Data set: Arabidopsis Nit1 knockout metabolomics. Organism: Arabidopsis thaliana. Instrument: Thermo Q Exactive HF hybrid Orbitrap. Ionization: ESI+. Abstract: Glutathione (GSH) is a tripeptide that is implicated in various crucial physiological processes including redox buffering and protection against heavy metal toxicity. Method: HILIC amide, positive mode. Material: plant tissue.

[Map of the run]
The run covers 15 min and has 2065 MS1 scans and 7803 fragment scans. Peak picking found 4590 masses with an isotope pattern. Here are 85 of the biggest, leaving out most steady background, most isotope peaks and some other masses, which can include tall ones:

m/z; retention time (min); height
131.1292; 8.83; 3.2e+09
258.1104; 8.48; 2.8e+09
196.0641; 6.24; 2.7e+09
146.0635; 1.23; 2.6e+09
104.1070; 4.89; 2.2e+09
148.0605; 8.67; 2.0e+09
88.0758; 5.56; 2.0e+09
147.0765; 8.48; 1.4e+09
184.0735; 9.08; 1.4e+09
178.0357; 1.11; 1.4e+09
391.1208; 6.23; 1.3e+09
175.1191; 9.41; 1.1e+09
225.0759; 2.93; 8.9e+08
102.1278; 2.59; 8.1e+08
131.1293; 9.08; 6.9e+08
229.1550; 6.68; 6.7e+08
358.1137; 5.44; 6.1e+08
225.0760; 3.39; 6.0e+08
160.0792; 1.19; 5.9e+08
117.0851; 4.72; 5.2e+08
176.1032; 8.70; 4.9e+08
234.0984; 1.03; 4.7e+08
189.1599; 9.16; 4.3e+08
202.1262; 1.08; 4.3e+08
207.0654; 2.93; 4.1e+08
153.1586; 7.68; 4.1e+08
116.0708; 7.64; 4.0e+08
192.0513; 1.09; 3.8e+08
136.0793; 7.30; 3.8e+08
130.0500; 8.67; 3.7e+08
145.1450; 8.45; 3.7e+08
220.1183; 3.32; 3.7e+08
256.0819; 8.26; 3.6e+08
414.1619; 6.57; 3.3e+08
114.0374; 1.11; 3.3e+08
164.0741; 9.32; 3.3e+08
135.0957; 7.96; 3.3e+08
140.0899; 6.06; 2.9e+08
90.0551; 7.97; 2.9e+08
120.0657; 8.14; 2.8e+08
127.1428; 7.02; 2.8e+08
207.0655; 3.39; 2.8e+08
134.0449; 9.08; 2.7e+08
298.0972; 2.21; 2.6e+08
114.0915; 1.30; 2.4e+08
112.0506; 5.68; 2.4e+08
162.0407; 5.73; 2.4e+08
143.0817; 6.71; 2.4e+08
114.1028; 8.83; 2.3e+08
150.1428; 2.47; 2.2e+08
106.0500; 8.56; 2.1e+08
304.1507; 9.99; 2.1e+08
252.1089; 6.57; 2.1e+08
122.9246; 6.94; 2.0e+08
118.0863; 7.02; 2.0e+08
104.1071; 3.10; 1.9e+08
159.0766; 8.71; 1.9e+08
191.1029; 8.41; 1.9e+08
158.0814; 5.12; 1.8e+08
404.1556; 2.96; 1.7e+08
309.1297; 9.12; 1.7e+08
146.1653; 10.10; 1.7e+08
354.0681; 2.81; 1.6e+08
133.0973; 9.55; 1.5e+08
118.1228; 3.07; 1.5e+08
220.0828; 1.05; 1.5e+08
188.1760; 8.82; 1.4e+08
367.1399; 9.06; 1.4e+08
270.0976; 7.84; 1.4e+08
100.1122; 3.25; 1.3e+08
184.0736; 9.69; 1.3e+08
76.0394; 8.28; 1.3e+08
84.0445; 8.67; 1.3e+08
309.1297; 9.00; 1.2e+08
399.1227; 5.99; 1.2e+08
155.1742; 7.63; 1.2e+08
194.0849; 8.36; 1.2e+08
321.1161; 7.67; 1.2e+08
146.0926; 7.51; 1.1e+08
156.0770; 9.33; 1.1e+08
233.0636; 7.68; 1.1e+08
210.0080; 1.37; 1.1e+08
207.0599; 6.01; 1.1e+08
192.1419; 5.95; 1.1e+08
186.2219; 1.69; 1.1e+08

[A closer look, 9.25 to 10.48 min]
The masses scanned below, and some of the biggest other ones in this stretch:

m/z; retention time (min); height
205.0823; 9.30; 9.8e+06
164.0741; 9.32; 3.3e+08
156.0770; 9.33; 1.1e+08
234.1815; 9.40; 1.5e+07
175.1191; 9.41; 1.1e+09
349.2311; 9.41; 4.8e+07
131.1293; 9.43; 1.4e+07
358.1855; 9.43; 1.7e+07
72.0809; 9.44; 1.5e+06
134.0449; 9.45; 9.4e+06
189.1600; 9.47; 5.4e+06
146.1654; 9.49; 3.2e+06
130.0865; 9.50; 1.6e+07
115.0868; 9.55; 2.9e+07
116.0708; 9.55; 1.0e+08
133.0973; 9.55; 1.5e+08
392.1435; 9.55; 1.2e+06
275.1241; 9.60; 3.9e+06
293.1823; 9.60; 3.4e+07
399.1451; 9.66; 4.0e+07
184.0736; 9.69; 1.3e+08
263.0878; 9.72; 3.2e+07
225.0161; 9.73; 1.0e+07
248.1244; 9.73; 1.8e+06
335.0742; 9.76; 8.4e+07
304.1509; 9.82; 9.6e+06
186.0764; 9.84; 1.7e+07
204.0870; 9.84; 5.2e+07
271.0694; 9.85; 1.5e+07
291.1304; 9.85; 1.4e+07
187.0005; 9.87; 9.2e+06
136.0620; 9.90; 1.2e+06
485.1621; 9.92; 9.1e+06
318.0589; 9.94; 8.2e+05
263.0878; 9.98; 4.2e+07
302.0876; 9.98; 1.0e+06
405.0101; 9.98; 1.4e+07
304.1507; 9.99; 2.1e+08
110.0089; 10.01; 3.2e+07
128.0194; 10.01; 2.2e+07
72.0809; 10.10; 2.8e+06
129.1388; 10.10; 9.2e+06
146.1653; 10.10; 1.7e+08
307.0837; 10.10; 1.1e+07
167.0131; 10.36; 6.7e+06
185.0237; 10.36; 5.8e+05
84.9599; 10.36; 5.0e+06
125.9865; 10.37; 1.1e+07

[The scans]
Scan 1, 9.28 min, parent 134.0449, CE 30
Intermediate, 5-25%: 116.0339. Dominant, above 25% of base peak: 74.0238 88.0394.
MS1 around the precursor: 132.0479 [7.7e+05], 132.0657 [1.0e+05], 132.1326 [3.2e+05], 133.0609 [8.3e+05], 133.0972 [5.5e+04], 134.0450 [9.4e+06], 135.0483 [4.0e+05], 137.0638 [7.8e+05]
Composition C4H8NO4+; not identified further. Likely class: Carboxylic acids and derivatives. Possibly formed in the source.
Assigned peaks: 74.0238 C2H4NO2+ (C2H4O2 lost); 88.0394 C3H6NO2+ (CH2O2 lost); 116.0339 C4H6NO3+ (H2O lost)

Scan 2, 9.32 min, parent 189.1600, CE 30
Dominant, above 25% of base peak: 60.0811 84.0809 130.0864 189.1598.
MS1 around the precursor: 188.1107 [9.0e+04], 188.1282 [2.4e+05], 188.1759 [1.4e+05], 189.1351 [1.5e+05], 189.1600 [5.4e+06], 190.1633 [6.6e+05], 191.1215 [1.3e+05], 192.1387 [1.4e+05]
Composition C9H21N2O2+; not identified further. Likely class: Carboxylic acids and derivatives.
Assigned peaks: 60.0811 C3H10N+ (C6H11NO2 lost); 84.0809 C5H10N+ (C4H11NO2 lost); 130.0864 C6H12NO2+ (C3H9N lost); 189.1598 C9H21N2O2+ precursor

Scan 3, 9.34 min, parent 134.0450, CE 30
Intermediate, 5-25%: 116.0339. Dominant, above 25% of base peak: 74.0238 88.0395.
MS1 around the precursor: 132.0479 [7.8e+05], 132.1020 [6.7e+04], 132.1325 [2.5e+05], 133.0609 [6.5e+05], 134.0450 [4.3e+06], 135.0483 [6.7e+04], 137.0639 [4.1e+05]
Composition C4H8NO4+; not identified further. Likely class: Carboxylic acids and derivatives.
Assigned peaks: 74.0238 C2H4NO2+ (C2H4O2 lost); 88.0395 C3H6NO2+ (CH2O2 lost); 116.0339 C4H6NO3+ (H2O lost)

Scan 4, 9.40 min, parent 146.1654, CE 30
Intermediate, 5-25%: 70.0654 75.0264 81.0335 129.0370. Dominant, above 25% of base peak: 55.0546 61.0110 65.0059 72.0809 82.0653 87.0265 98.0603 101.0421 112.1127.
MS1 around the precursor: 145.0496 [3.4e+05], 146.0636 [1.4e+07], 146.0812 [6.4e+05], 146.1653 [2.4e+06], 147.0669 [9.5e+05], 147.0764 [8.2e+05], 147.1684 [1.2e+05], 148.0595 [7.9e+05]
Likely spermidine, NCCCCNCCCN or a close isomer (C7H19N3, [M+H]+). Much of the strong signal is not assigned to this ion. The spectrum may be mixed.

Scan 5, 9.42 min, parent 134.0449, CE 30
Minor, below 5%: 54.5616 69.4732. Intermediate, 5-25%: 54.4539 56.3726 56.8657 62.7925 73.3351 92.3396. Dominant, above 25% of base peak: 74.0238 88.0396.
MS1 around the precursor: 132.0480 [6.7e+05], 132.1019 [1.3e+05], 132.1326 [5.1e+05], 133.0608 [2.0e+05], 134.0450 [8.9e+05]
C4H8NO4+; most likely C4H7NO4 as [M+H]+. No structure assigned. Likely class: Carboxylic acids and derivatives.
Structure candidates for C4H7NO4 [M+H]+, most likely first: Aspartic acid, NC(CC(=O)O)C(=O)O: 22%; other: 78%
Assigned peaks: 74.0238 C2H4NO2+ (C2H4O2 lost); 88.0396 C3H6NO2+ (CH2O2 lost)

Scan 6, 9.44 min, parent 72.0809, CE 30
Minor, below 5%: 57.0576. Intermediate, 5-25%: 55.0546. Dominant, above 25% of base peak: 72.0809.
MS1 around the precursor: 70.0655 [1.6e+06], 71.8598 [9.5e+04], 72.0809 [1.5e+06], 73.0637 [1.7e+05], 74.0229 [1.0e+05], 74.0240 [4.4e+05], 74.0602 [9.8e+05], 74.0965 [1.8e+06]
Composition C4H10N+; not identified further.
Assigned peaks: 55.0546 C4H7+ (NH3 lost); 72.0809 C4H10N+ precursor

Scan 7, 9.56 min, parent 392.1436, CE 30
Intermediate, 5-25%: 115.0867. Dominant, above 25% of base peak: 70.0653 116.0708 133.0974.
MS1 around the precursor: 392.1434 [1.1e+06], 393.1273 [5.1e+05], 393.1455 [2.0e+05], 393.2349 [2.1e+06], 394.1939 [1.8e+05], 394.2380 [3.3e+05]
Tentative formulas, best first: C22H22N3O2S+ 0.72. Top candidate: [M+H]+ of C22H21N3O2S. Under C22H22N3O2S+: assigned product ions: 133.0974 C5H13N2O2+, 116.0708 C5H10NO2+, 115.0867 C5H11N2O+, 70.0653 C4H8N+.

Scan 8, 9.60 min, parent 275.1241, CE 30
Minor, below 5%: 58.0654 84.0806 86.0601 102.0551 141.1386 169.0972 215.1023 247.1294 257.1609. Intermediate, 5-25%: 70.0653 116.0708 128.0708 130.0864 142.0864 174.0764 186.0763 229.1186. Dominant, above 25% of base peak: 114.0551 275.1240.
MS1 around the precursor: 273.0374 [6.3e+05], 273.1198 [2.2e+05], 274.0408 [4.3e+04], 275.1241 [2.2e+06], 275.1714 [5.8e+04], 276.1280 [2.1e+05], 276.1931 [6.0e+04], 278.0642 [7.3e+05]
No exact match. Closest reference: Deoxymugineic acid (DMA), O=C(O)C(O)CCNC(CCN1CCC1C(=O)O)C(=O)O ([M+H]+ 305.1343), shifted by -30.0106 (-CH2O). Ion C11H19N2O6+, neutral C11H18N2O6. The link is tentative.
Assigned peaks: 70.0653 C4H8N+; 84.0806 C5H10N+ (C6H9NO6 lost); 86.0601 C4H8NO+ (C7H11NO5 lost); 102.0551 C4H8NO2+ (C7H11NO4 lost); 114.0551 C5H8NO2+ (C6H11NO4 lost); 116.0708 C5H10NO2+ (C6H9NO4 lost); 128.0708 C6H10NO2+ (C5H9NO4 lost); 130.0864 C6H12NO2+ (C5H7NO4 lost); 141.1386 C8H17N2+ (C3H2O6 lost); 142.0864 C7H12NO2+ (C4H7NO4 lost); 169.0972 C8H13N2O2+ (C3H6O4 lost); 174.0764 C7H12NO4+ (C4H7NO2 lost); 186.0763 C8H12NO4+ (C3H7NO2 lost); 215.1023 C9H15N2O4+ (C2H4O2 lost); 229.1186 C10H17N2O4+ (CH2O2 lost); 275.1240 C11H19N2O6+ precursor

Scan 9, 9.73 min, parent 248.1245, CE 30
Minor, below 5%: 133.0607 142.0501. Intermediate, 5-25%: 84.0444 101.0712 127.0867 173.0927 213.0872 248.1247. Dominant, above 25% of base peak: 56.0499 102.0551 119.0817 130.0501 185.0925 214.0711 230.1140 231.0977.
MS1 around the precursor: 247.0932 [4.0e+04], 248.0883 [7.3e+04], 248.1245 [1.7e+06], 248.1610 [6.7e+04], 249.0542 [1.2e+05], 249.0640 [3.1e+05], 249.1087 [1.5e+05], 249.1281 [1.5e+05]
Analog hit: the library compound | NC(CCCCNC(=O)CCC(N)C(=O)O)C(=O)O | [M+H]+ | delta -28.0313 | -C2H4. Ion C9H18N3O5+, neutral C9H17N3O5. Treat the relationship as a lead only.
Assigned peaks: 56.0499 C3H6N+ (C6H12N2O5 lost); 84.0444 C4H6NO+ (C5H12N2O4 lost); 101.0712 C4H9N2O+ (C5H9NO4 lost); 102.0551 C4H8NO2+ (C5H10N2O3 lost); 119.0817 C4H11N2O2+ (C5H7NO3 lost); 130.0501 C5H8NO3+ (C4H10N2O2 lost); 133.0607 C4H9N2O3+ (C5H9NO2 lost); 185.0925 C8H13N2O3+ (CH5NO2 lost); 230.1140 C9H16N3O4+ (H2O lost); 231.0977 C9H15N2O5+ (NH3 lost); 248.1247 C9H18N3O5+ precursor

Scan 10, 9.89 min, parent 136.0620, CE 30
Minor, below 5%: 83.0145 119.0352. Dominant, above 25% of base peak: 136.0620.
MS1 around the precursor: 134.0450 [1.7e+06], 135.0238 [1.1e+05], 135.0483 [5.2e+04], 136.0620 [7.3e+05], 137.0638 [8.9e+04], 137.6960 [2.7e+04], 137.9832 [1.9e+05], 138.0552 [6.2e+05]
Composition C5H6N5+; not identified further. A better scan would help confirm this.
Assigned peaks: 119.0352 C5H3N4+ (NH3 lost); 136.0620 C5H6N5+ precursor

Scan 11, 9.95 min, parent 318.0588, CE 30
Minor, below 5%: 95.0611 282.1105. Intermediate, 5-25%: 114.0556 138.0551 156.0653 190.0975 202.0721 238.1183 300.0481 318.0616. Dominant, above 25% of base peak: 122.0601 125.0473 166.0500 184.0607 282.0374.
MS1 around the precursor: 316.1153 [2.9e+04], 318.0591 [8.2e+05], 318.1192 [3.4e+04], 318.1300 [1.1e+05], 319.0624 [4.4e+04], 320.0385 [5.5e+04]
C8H17NO10P+; most likely C8H16NO10P as [M+H]+. No structure assigned.
Assigned peaks: 114.0556 C5H8NO2+; 122.0601 C7H8NO+; 125.0473 C6H7NO2+•; 138.0551 C7H8NO2+; 156.0653 C7H10NO3+; 166.0500 C8H8NO3+; 282.0374 C8H13NO8P+ (2 H2O lost); 300.0481 C8H15NO9P+ (H2O lost); 318.0616 C8H17NO10P+ precursor

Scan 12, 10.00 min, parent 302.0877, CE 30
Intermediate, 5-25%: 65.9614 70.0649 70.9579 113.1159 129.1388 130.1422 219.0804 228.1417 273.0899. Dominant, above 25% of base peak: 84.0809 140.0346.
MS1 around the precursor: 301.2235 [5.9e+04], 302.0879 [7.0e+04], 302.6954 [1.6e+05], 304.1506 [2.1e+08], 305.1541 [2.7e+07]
C12H16NO8+; most likely C12H15NO8 as [M+H]+. No structure assigned.
Structure candidates for C12H15NO8 [M+H]+, most likely first: p-Nitrophenyl-alpha-galactopyranoside, O=[N+]([O-])c1ccc(OC2OC(CO)C(O)C(O)C2O)cc1: 22%; other: 78%
Assigned peaks: 70.0649 C4H8N+; 84.0809 C5H10N+; 140.0346 C6H6NO3+ (C6H10O5 lost)

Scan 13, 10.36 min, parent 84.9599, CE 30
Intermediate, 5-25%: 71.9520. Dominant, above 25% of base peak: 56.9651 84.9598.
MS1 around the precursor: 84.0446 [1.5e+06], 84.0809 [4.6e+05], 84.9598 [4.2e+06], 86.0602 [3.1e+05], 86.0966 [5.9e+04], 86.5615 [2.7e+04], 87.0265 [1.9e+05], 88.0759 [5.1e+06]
Likely inorganic or metal-containing ion.

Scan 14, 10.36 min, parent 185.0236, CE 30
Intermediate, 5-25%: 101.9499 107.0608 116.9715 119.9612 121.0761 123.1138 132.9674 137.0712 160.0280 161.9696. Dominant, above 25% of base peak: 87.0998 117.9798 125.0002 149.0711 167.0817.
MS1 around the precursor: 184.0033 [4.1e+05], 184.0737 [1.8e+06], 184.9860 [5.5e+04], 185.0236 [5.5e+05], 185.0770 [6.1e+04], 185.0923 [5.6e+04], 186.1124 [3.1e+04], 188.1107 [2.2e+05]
Likely inorganic or metal-containing ion. A better scan would help confirm this.

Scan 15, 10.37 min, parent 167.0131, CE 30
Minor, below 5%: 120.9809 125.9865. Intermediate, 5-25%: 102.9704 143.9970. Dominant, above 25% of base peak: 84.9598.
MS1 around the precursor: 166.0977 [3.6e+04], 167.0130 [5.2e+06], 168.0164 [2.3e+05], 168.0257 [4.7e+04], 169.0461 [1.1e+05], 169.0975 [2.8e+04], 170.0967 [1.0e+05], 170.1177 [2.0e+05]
Likely inorganic or metal-containing ion.

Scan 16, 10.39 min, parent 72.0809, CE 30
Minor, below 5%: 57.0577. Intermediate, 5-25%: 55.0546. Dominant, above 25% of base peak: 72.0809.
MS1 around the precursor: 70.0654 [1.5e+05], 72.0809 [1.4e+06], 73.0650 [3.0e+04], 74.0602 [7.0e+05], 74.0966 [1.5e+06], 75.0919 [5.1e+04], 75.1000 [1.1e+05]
Composition C4H10N+; not identified further. Possibly formed in the source.
Assigned peaks: 55.0546 C4H7+ (NH3 lost); 72.0809 C4H10N+ precursor

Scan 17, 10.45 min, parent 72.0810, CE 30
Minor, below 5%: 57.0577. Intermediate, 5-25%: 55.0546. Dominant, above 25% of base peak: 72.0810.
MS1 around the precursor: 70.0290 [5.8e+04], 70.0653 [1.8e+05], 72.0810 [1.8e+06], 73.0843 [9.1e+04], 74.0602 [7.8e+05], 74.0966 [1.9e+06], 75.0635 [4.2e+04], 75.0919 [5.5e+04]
Composition C4H10N+; not identified further. Possibly formed in the source.
Assigned peaks: 55.0546 C4H7+ (NH3 lost); 72.0810 C4H10N+ precursor

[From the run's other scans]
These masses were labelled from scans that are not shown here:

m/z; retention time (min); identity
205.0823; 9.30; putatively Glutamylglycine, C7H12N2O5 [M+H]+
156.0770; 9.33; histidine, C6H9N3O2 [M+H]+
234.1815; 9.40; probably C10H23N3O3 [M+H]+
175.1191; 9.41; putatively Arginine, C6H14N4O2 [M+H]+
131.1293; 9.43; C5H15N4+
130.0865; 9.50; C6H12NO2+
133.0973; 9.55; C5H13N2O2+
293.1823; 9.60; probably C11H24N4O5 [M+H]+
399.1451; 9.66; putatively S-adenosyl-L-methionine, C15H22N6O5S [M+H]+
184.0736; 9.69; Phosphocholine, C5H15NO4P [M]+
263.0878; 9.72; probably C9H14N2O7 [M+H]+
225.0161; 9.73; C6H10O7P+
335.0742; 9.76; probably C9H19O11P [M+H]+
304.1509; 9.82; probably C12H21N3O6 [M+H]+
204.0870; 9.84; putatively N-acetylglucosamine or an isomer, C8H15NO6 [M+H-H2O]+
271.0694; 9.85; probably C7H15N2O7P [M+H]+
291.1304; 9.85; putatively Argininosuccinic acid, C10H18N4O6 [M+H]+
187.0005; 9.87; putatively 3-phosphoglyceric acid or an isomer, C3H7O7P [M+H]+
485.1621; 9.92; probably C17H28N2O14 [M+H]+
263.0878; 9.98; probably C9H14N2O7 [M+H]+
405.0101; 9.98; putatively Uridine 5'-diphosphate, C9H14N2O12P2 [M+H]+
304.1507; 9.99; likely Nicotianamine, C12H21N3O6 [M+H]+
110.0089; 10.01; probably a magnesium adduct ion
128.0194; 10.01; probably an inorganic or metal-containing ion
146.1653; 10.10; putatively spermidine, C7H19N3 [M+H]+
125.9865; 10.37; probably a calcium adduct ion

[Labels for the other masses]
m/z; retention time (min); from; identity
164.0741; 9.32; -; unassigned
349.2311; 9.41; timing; probably [2M+H]+ of the molecule that gives 175.1191 (putatively Arginine)
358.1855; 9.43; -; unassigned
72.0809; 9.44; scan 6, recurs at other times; C4H10N+ (perhaps background, or a peak's tail)
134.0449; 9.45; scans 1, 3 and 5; probably C4H7NO4 [M+H]+
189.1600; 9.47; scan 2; C9H21N2O2+
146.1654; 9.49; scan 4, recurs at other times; likely spermidine or an isomer, C7H19N3 [M+H]+ (the spectrum may be mixed) (perhaps background, or a peak's tail)
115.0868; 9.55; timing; probably [M+H-H2O]+ of the molecule that gives 133.0973 (C5H12N2O2)
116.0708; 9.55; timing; probably [M+H-NH3]+ of the molecule that gives 133.0973 (C5H12N2O2)
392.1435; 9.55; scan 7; unassigned
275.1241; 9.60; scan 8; probably C11H18N2O6 [M+H]+
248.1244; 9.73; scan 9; probably C9H17N3O5 [M+H]+
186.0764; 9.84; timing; probably [M+H-2H2O]+ of the molecule that gives 204.0870 (putatively N-acetylglucosamine or an isomer)
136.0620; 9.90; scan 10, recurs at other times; probably C5H6N5+ (perhaps background, or a peak's tail)
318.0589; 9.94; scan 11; probably C8H16NO10P [M+H]+
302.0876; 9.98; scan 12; probably C12H15NO8 [M+H]+
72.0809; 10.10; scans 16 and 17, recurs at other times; C4H10N+ (perhaps background, or a peak's tail)
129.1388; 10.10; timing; probably [M+H-NH3]+ of the molecule that gives 146.1653 (putatively spermidine)
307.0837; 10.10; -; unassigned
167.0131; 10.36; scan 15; probably an inorganic or metal-containing ion
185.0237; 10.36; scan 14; probably an inorganic or metal-containing ion
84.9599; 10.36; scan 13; probably an inorganic or metal-containing ion

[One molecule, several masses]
- At 9.41 min, 2 masses probably come from one molecule, putatively Arginine (C6H14N4O2): 175.1191 [M+H]+ and 349.2311 [2M+H]+.
- At 9.55 min, 3 masses probably come from one molecule, C5H12N2O2: 133.0973 [M+H]+, 115.0868 [M+H-H2O]+ and 116.0708 [M+H-NH3]+.
- At 9.84 min, 2 masses probably come from one molecule, putatively N-acetylglucosamine or an isomer (C8H15NO6): 204.0870 [M+H-H2O]+ and 186.0764 [M+H-2H2O]+.
- At 10.10 min, 2 masses probably come from one molecule, putatively spermidine (C7H19N3): 146.1653 [M+H]+ and 129.1388 [M+H-NH3]+.